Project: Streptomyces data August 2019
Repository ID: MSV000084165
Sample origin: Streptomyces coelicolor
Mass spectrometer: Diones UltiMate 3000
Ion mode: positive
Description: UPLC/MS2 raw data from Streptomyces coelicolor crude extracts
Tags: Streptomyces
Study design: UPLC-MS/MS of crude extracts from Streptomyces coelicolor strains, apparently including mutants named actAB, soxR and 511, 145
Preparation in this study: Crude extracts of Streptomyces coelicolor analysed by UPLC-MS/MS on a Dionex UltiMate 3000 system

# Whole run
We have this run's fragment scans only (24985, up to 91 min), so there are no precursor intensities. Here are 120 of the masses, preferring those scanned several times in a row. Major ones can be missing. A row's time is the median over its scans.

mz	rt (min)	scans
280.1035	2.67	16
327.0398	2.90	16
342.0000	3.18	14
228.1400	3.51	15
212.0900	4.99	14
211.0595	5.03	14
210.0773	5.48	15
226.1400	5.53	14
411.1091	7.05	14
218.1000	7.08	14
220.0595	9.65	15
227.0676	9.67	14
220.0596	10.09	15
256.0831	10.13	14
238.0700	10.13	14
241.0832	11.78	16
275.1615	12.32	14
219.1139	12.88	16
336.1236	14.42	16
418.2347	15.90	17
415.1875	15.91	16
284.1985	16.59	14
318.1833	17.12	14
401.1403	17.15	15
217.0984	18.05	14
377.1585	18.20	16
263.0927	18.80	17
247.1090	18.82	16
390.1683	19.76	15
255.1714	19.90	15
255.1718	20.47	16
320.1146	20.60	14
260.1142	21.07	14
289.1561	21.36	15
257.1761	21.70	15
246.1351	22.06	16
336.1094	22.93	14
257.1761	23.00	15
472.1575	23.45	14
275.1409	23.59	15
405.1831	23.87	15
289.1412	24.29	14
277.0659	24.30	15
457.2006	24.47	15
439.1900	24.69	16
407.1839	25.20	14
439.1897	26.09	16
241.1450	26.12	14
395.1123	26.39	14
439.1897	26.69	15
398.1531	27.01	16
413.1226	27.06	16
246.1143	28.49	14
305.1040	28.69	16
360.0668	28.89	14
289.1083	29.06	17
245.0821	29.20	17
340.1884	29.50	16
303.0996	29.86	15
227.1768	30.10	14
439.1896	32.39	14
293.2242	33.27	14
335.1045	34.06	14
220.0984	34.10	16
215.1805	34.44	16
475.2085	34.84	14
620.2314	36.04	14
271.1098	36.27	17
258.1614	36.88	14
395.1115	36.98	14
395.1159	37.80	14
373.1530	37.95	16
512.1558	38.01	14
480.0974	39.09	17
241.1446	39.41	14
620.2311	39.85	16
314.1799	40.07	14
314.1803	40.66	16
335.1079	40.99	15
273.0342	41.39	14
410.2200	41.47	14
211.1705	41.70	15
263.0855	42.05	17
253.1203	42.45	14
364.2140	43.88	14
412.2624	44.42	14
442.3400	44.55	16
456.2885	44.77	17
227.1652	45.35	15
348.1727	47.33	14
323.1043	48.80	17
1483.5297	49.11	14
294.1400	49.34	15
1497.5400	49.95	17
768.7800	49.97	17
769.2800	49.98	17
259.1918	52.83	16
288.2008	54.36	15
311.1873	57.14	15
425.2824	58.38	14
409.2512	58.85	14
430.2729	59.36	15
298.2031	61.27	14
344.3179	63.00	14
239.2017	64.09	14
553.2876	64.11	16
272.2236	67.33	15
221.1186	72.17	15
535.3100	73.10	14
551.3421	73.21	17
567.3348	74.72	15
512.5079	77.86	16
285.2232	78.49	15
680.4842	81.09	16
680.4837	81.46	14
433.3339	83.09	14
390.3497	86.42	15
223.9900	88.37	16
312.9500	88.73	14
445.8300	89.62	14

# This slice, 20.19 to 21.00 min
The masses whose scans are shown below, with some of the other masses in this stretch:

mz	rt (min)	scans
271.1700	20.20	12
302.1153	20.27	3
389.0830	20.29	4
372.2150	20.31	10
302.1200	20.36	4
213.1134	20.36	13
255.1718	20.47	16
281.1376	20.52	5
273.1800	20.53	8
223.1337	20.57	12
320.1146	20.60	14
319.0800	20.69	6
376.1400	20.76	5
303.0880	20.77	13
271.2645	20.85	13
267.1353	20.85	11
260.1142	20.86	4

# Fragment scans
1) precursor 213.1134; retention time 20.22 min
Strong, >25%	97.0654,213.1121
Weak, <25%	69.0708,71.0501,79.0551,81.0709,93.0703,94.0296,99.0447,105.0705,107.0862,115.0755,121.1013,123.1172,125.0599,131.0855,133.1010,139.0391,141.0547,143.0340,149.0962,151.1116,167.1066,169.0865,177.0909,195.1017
Ion C11H17O4+, likely [M+H]+ of C11H16O4; structure open.
Peaks:
  213.1121 C11H17O4+ precursor
  195.1017 C11H15O3+ (H2O lost)
  177.0909 C11H13O2+ (2 H2O lost)
  167.1066 C10H15O2+ (CH2O2 lost)
  151.1116 C10H15O+ (CH2O3 lost)
  149.0962 C10H13O+ (CH2O2 + H2O lost)
  143.0340 C6H7O4+ (C5H10 lost)
  141.0547 C7H9O3+ (C4H8O lost)
  139.0391 C7H7O3+ (C4H10O lost)
  133.1010 C10H13+ (CH4O4 lost)
  131.0855 C10H11+
  125.0599 C7H9O2+ (C4H8O2 lost)
  121.1013 C9H13+ (C2H4O4 lost)
  107.0862 C8H11+
  105.0705 C8H9+
  99.0447 C5H7O2+
  97.0654 C6H9O+
  93.0703 C7H9+
  81.0709 C6H9+
  71.0501 C4H7O+
  69.0708 C5H9+

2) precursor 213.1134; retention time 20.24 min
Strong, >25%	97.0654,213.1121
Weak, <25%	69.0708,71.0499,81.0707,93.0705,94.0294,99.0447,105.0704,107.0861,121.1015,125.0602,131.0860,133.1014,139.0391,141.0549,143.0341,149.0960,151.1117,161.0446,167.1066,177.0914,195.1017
Composition C11H17O4+; not identified further.
Peaks:
  213.1121 C11H17O4+ precursor
  195.1017 C11H15O3+ (H2O lost)
  177.0914 C11H13O2+ (2 H2O lost)
  167.1066 C10H15O2+ (CH2O2 lost)
  151.1117 C10H15O+ (CH2O3 lost)
  149.0960 C10H13O+ (CH2O2 + H2O lost)
  143.0341 C6H7O4+ (C5H10 lost)
  141.0549 C7H9O3+ (C4H8O lost)
  139.0391 C7H7O3+ (C4H10O lost)
  133.1014 C10H13+ (CH4O4 lost)
  131.0860 C10H11+
  121.1015 C9H13+ (C2H4O4 lost)
  107.0861 C8H11+
  99.0447 C5H7O2+
  97.0654 C6H9O+
  93.0705 C7H9+
  81.0707 C6H9+
  69.0708 C5H9+

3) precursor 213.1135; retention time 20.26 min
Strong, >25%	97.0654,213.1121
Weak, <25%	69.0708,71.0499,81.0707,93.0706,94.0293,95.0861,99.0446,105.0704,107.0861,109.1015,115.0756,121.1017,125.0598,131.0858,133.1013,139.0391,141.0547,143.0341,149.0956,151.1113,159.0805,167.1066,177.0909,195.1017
Ion C11H17O4+, likely [M+H]+ of C11H16O4; structure open.
Peaks:
  213.1121 C11H17O4+ precursor
  195.1017 C11H15O3+ (H2O lost)
  177.0909 C11H13O2+ (2 H2O lost)
  167.1066 C10H15O2+ (CH2O2 lost)
  151.1113 C10H15O+ (CH2O3 lost)
  149.0956 C10H13O+ (CH2O2 + H2O lost)
  143.0341 C6H7O4+ (C5H10 lost)
  139.0391 C7H7O3+ (C4H10O lost)
  133.1013 C10H13+ (CH4O4 lost)
  131.0858 C10H11+
  125.0598 C7H9O2+ (C4H8O2 lost)
  121.1017 C9H13+ (C2H4O4 lost)
  107.0861 C8H11+
  105.0704 C8H9+
  99.0446 C5H7O2+
  97.0654 C6H9O+
  93.0706 C7H9+
  81.0707 C6H9+
  69.0708 C5H9+

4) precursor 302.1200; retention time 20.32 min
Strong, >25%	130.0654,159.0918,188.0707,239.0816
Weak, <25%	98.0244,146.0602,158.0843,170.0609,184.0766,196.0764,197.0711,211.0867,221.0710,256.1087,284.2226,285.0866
Small ions: 130.0654 C9H8N+, 98.0244 C4H4NO2+. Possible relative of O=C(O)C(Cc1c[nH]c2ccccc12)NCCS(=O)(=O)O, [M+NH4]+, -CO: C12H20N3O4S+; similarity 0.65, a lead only.

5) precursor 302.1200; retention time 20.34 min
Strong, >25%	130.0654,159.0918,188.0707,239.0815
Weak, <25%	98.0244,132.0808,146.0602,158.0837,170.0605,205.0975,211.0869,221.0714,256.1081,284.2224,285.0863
Small ions: 130.0654 C9H8N+, 98.0244 C4H4NO2+.

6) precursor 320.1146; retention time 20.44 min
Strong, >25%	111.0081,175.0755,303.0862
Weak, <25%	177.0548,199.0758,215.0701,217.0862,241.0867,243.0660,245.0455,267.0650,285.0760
Ion C16H18NO6+, likely [M+NH4]+ of C16H14O6; structure open.
Peaks:
  303.0862 C16H15O6+ (NH3 lost)
  285.0760 C16H13O5+ (H2O + NH3 lost)
  267.0650 C16H11O4+ (2 H2O + NH3 lost)
  245.0455 C13H9O5+ (C3H9NO lost)
  243.0660 C14H11O4+ (C2H7NO2 lost)
  217.0862 C13H13O3+
  215.0701 C13H11O3+
  199.0758 C13H11O2+
  177.0548 C10H9O3+
  175.0755 C11H11O2+
  111.0081 C5H3O3+
Candidates for C16H14O6 [M+NH4]+, with the chance of each:
  CC1(O)CC(=O)c2c(Cc3cc(O)cc(=O)o3)cccc2O1 19%
  EM18, CC1(O)CC(=O)c2c(O)cccc2C1c1cc(=O)cc(O)o1 18%
  Mutactin, Cc1cc(O)c2c(c1-c1cc(=O)cc(O)o1)CC(O)CC2=O 3%
  none of these 60%

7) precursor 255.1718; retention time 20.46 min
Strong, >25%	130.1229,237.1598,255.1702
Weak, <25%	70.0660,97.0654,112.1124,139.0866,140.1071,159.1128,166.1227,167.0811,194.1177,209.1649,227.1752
Ion C13H23N2O3+, likely [M+H]+ of C13H22N2O3; structure open. Class: Carboxylic acids and derivatives.
Peaks:
  255.1702 C13H23N2O3+ precursor
  237.1598 C13H21N2O2+ (H2O lost)
  227.1752 C12H23N2O2+ (CO lost)
  209.1649 C12H21N2O+ (CH2O2 lost)
  194.1177 C11H16NO2+ (C2H7NO lost)
  166.1227 C10H16NO+ (C3H7NO2 lost)
  130.1229 C7H16NO+
  97.0654 C6H9O+
  70.0660 C4H8N+

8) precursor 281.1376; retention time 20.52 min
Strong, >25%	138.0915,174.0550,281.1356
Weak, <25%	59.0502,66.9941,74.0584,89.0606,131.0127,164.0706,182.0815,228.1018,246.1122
Small ions: 59.0502 C3H7O+.

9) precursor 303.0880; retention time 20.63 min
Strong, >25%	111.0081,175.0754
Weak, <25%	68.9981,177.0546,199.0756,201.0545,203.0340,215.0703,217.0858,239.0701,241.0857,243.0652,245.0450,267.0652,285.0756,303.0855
Composition C16H15O6+; not identified further.
Peaks:
  303.0855 C16H15O6+ precursor
  285.0756 C16H13O5+ (H2O lost)
  267.0652 C16H11O4+ (2 H2O lost)
  243.0652 C14H11O4+ (C2H4O2 lost)
  217.0858 C13H13O3+ (C3H2O3 lost)
  215.0703 C13H11O3+ (C3H4O3 lost)
  201.0545 C12H9O3+
  199.0756 C13H11O2+
  177.0546 C10H9O3+
  175.0754 C11H11O2+
  111.0081 C5H3O3+
  68.9981 C3HO2+

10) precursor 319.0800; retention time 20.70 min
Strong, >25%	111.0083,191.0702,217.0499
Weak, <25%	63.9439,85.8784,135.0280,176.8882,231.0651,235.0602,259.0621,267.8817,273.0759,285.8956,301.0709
Tentative formulas, best first: C14H16NaO7+ 0.71. The first would be C14H16O7 as [M+Na]+. Assuming C14H16NaO7+: assigned ions: 259.0621 C14H11O5+, 235.0602 C12H11O5+, 231.0651 C13H11O4+, 217.0499 C12H9O4+, 191.0702 C11H11O3+, 111.0083 C5H3O3+.

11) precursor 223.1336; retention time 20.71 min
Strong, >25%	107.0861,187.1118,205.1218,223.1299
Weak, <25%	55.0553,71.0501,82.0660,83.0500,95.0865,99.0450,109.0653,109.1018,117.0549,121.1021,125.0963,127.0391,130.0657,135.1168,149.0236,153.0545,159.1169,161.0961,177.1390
Composition C13H19O3+; not identified further.
Peaks:
  205.1218 C13H17O2+ (H2O lost)
  187.1118 C13H15O+ (2 H2O lost)
  161.0961 C11H13O+ (C2H6O2 lost)
  159.1169 C12H15+ (CH2O2 + H2O lost)
  153.0545 C8H9O3+ (C5H10 lost)
  127.0391 C6H7O3+ (C7H12 lost)
  125.0963 C8H13O+ (C5H6O2 lost)
  117.0549 C5H9O3+
  109.1018 C8H13+
  107.0861 C8H11+
  99.0450 C5H7O2+
  83.0500 C5H7O+
  71.0501 C4H7O+

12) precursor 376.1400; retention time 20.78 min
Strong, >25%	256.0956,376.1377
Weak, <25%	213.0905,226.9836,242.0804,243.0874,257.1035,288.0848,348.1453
Best ion formula, uncertain: C18H17F3N5O+.
Peaks:
  376.1377 C18H17F3N5O+ precursor
  257.1035 C13H14F3NO+•
  256.0956 C13H13F3NO+
  242.0804 C12H11F3NO+

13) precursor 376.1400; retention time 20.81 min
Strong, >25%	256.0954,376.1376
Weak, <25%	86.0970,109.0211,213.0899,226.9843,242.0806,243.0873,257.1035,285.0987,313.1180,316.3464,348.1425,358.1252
Best ion formula, uncertain: C18H17F3N5O+.
Peaks:
  376.1376 C18H17F3N5O+ precursor
  257.1035 C13H14F3NO+•
  242.0806 C12H11F3NO+

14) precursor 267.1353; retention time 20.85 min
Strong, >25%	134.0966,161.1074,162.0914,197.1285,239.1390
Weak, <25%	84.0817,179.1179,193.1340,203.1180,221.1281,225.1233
Ion C13H19N2O4+, likely [M+H]+ of C13H18N2O4; structure open. Class: Carboxylic acids and derivatives.
Peaks:
  239.1390 C12H19N2O3+ (CO lost)
  225.1233 C11H17N2O3+ (C2H2O lost)
  221.1281 C12H17N2O2+ (CH2O2 lost)
  197.1285 C10H17N2O2+ (C3H2O2 lost)
  179.1179 C10H15N2O+ (C3H4O3 lost)
  162.0914 C10H12NO+
  161.1074 C10H13N2+
  134.0966 C9H12N+
Candidates for C13H18N2O4 [M+H]+, with the chance of each:
  CC(=O)NC(CCCCn1cccc1C=O)C(=O)O (in silico) 19%
  none of these 81%

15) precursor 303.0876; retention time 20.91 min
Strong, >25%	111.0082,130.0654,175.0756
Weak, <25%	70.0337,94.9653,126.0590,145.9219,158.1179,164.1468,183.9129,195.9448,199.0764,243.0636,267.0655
Ion C16H15O6+, likely [M+H]+ of C16H14O6; structure open. A better scan would help confirm this.
Peaks:
  267.0655 C16H11O4+ (2 H2O lost)
  199.0764 C13H11O2+
  175.0756 C11H11O2+
  111.0082 C5H3O3+
Candidates for C16H14O6 [M+H]+, with the chance of each:
  CC1(O)CC(=O)c2c(Cc3cc(O)cc(=O)o3)cccc2O1 15%
  EM18, CC1(O)CC(=O)c2c(O)cccc2C1c1cc(=O)cc(O)o1 12%
  Mutactin, Cc1cc(O)c2c(c1-c1cc(=O)cc(O)o1)CC(O)CC2=O 4%
  none of these 69%

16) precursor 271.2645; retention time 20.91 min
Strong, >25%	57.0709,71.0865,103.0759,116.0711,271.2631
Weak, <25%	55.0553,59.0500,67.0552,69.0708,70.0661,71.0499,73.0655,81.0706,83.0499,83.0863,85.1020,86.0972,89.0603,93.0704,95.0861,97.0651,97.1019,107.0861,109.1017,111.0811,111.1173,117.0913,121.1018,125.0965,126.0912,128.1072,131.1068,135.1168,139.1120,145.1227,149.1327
Small ions: 111.1173 C8H15+, 103.0759 C5H11O2+, 97.1019 C7H13+, 89.0603 C4H9O2+, 85.1020 C6H13+, 83.0863 C6H11+, 73.0655 C4H9O+, 71.0865 C5H11+, 71.0499 C4H7O+, 70.0661 C4H8N+, 69.0708 C5H9+, 67.0552 C5H7+, 59.0500 C3H7O+, 57.0709 C4H9+, 55.0553 C4H7+.

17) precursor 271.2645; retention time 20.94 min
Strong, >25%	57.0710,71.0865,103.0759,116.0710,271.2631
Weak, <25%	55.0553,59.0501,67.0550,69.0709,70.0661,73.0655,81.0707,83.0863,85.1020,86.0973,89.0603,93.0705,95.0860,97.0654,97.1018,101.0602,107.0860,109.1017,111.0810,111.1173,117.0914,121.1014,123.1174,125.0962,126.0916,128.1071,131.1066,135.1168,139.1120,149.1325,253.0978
Small ions: 111.1173 C8H15+, 103.0759 C5H11O2+, 97.1018 C7H13+, 89.0603 C4H9O2+, 85.1020 C6H13+, 83.0863 C6H11+, 73.0655 C4H9O+, 71.0865 C5H11+, 70.0661 C4H8N+, 69.0709 C5H9+, 59.0501 C3H7O+, 57.0710 C4H9+, 55.0553 C4H7+.

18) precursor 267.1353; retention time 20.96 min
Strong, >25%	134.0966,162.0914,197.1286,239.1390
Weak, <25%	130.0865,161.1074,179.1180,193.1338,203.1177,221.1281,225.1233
Ion C13H19N2O4+, likely [M+H]+ of C13H18N2O4; structure open. Class: Carboxylic acids and derivatives.
Peaks:
  239.1390 C12H19N2O3+ (CO lost)
  225.1233 C11H17N2O3+ (C2H2O lost)
  197.1286 C10H17N2O2+ (C3H2O2 lost)
  179.1180 C10H15N2O+ (C3H4O3 lost)
  162.0914 C10H12NO+
  161.1074 C10H13N2+
  134.0966 C9H12N+
Candidates for C13H18N2O4 [M+H]+, with the chance of each:
  CC(=O)NC(CCCCn1cccc1C=O)C(=O)O (in silico) 19%
  none of these 81%

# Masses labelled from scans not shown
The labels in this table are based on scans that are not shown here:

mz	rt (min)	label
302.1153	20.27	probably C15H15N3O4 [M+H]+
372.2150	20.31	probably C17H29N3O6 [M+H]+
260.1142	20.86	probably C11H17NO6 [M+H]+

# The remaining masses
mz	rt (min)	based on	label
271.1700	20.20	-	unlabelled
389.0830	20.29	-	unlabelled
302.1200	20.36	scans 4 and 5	unlabelled
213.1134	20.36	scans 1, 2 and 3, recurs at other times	probably C11H16O4 [M+H]+ (perhaps background, or a peak's tail)
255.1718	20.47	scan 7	probably C13H22N2O3 [M+H]+
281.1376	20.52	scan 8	unlabelled
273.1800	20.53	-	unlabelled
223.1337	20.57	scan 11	C13H19O3+
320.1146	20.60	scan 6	probably C16H14O6 [M+NH4]+
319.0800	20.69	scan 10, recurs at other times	unlabelled (perhaps background, or a peak's tail)
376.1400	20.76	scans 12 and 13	tentatively C18H17F3N5O+
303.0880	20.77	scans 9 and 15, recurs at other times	probably C16H14O6 [M+H]+ (perhaps background, or a peak's tail)
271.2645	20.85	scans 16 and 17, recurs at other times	unlabelled (perhaps background, or a peak's tail)
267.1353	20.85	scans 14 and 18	probably C13H18N2O4 [M+H]+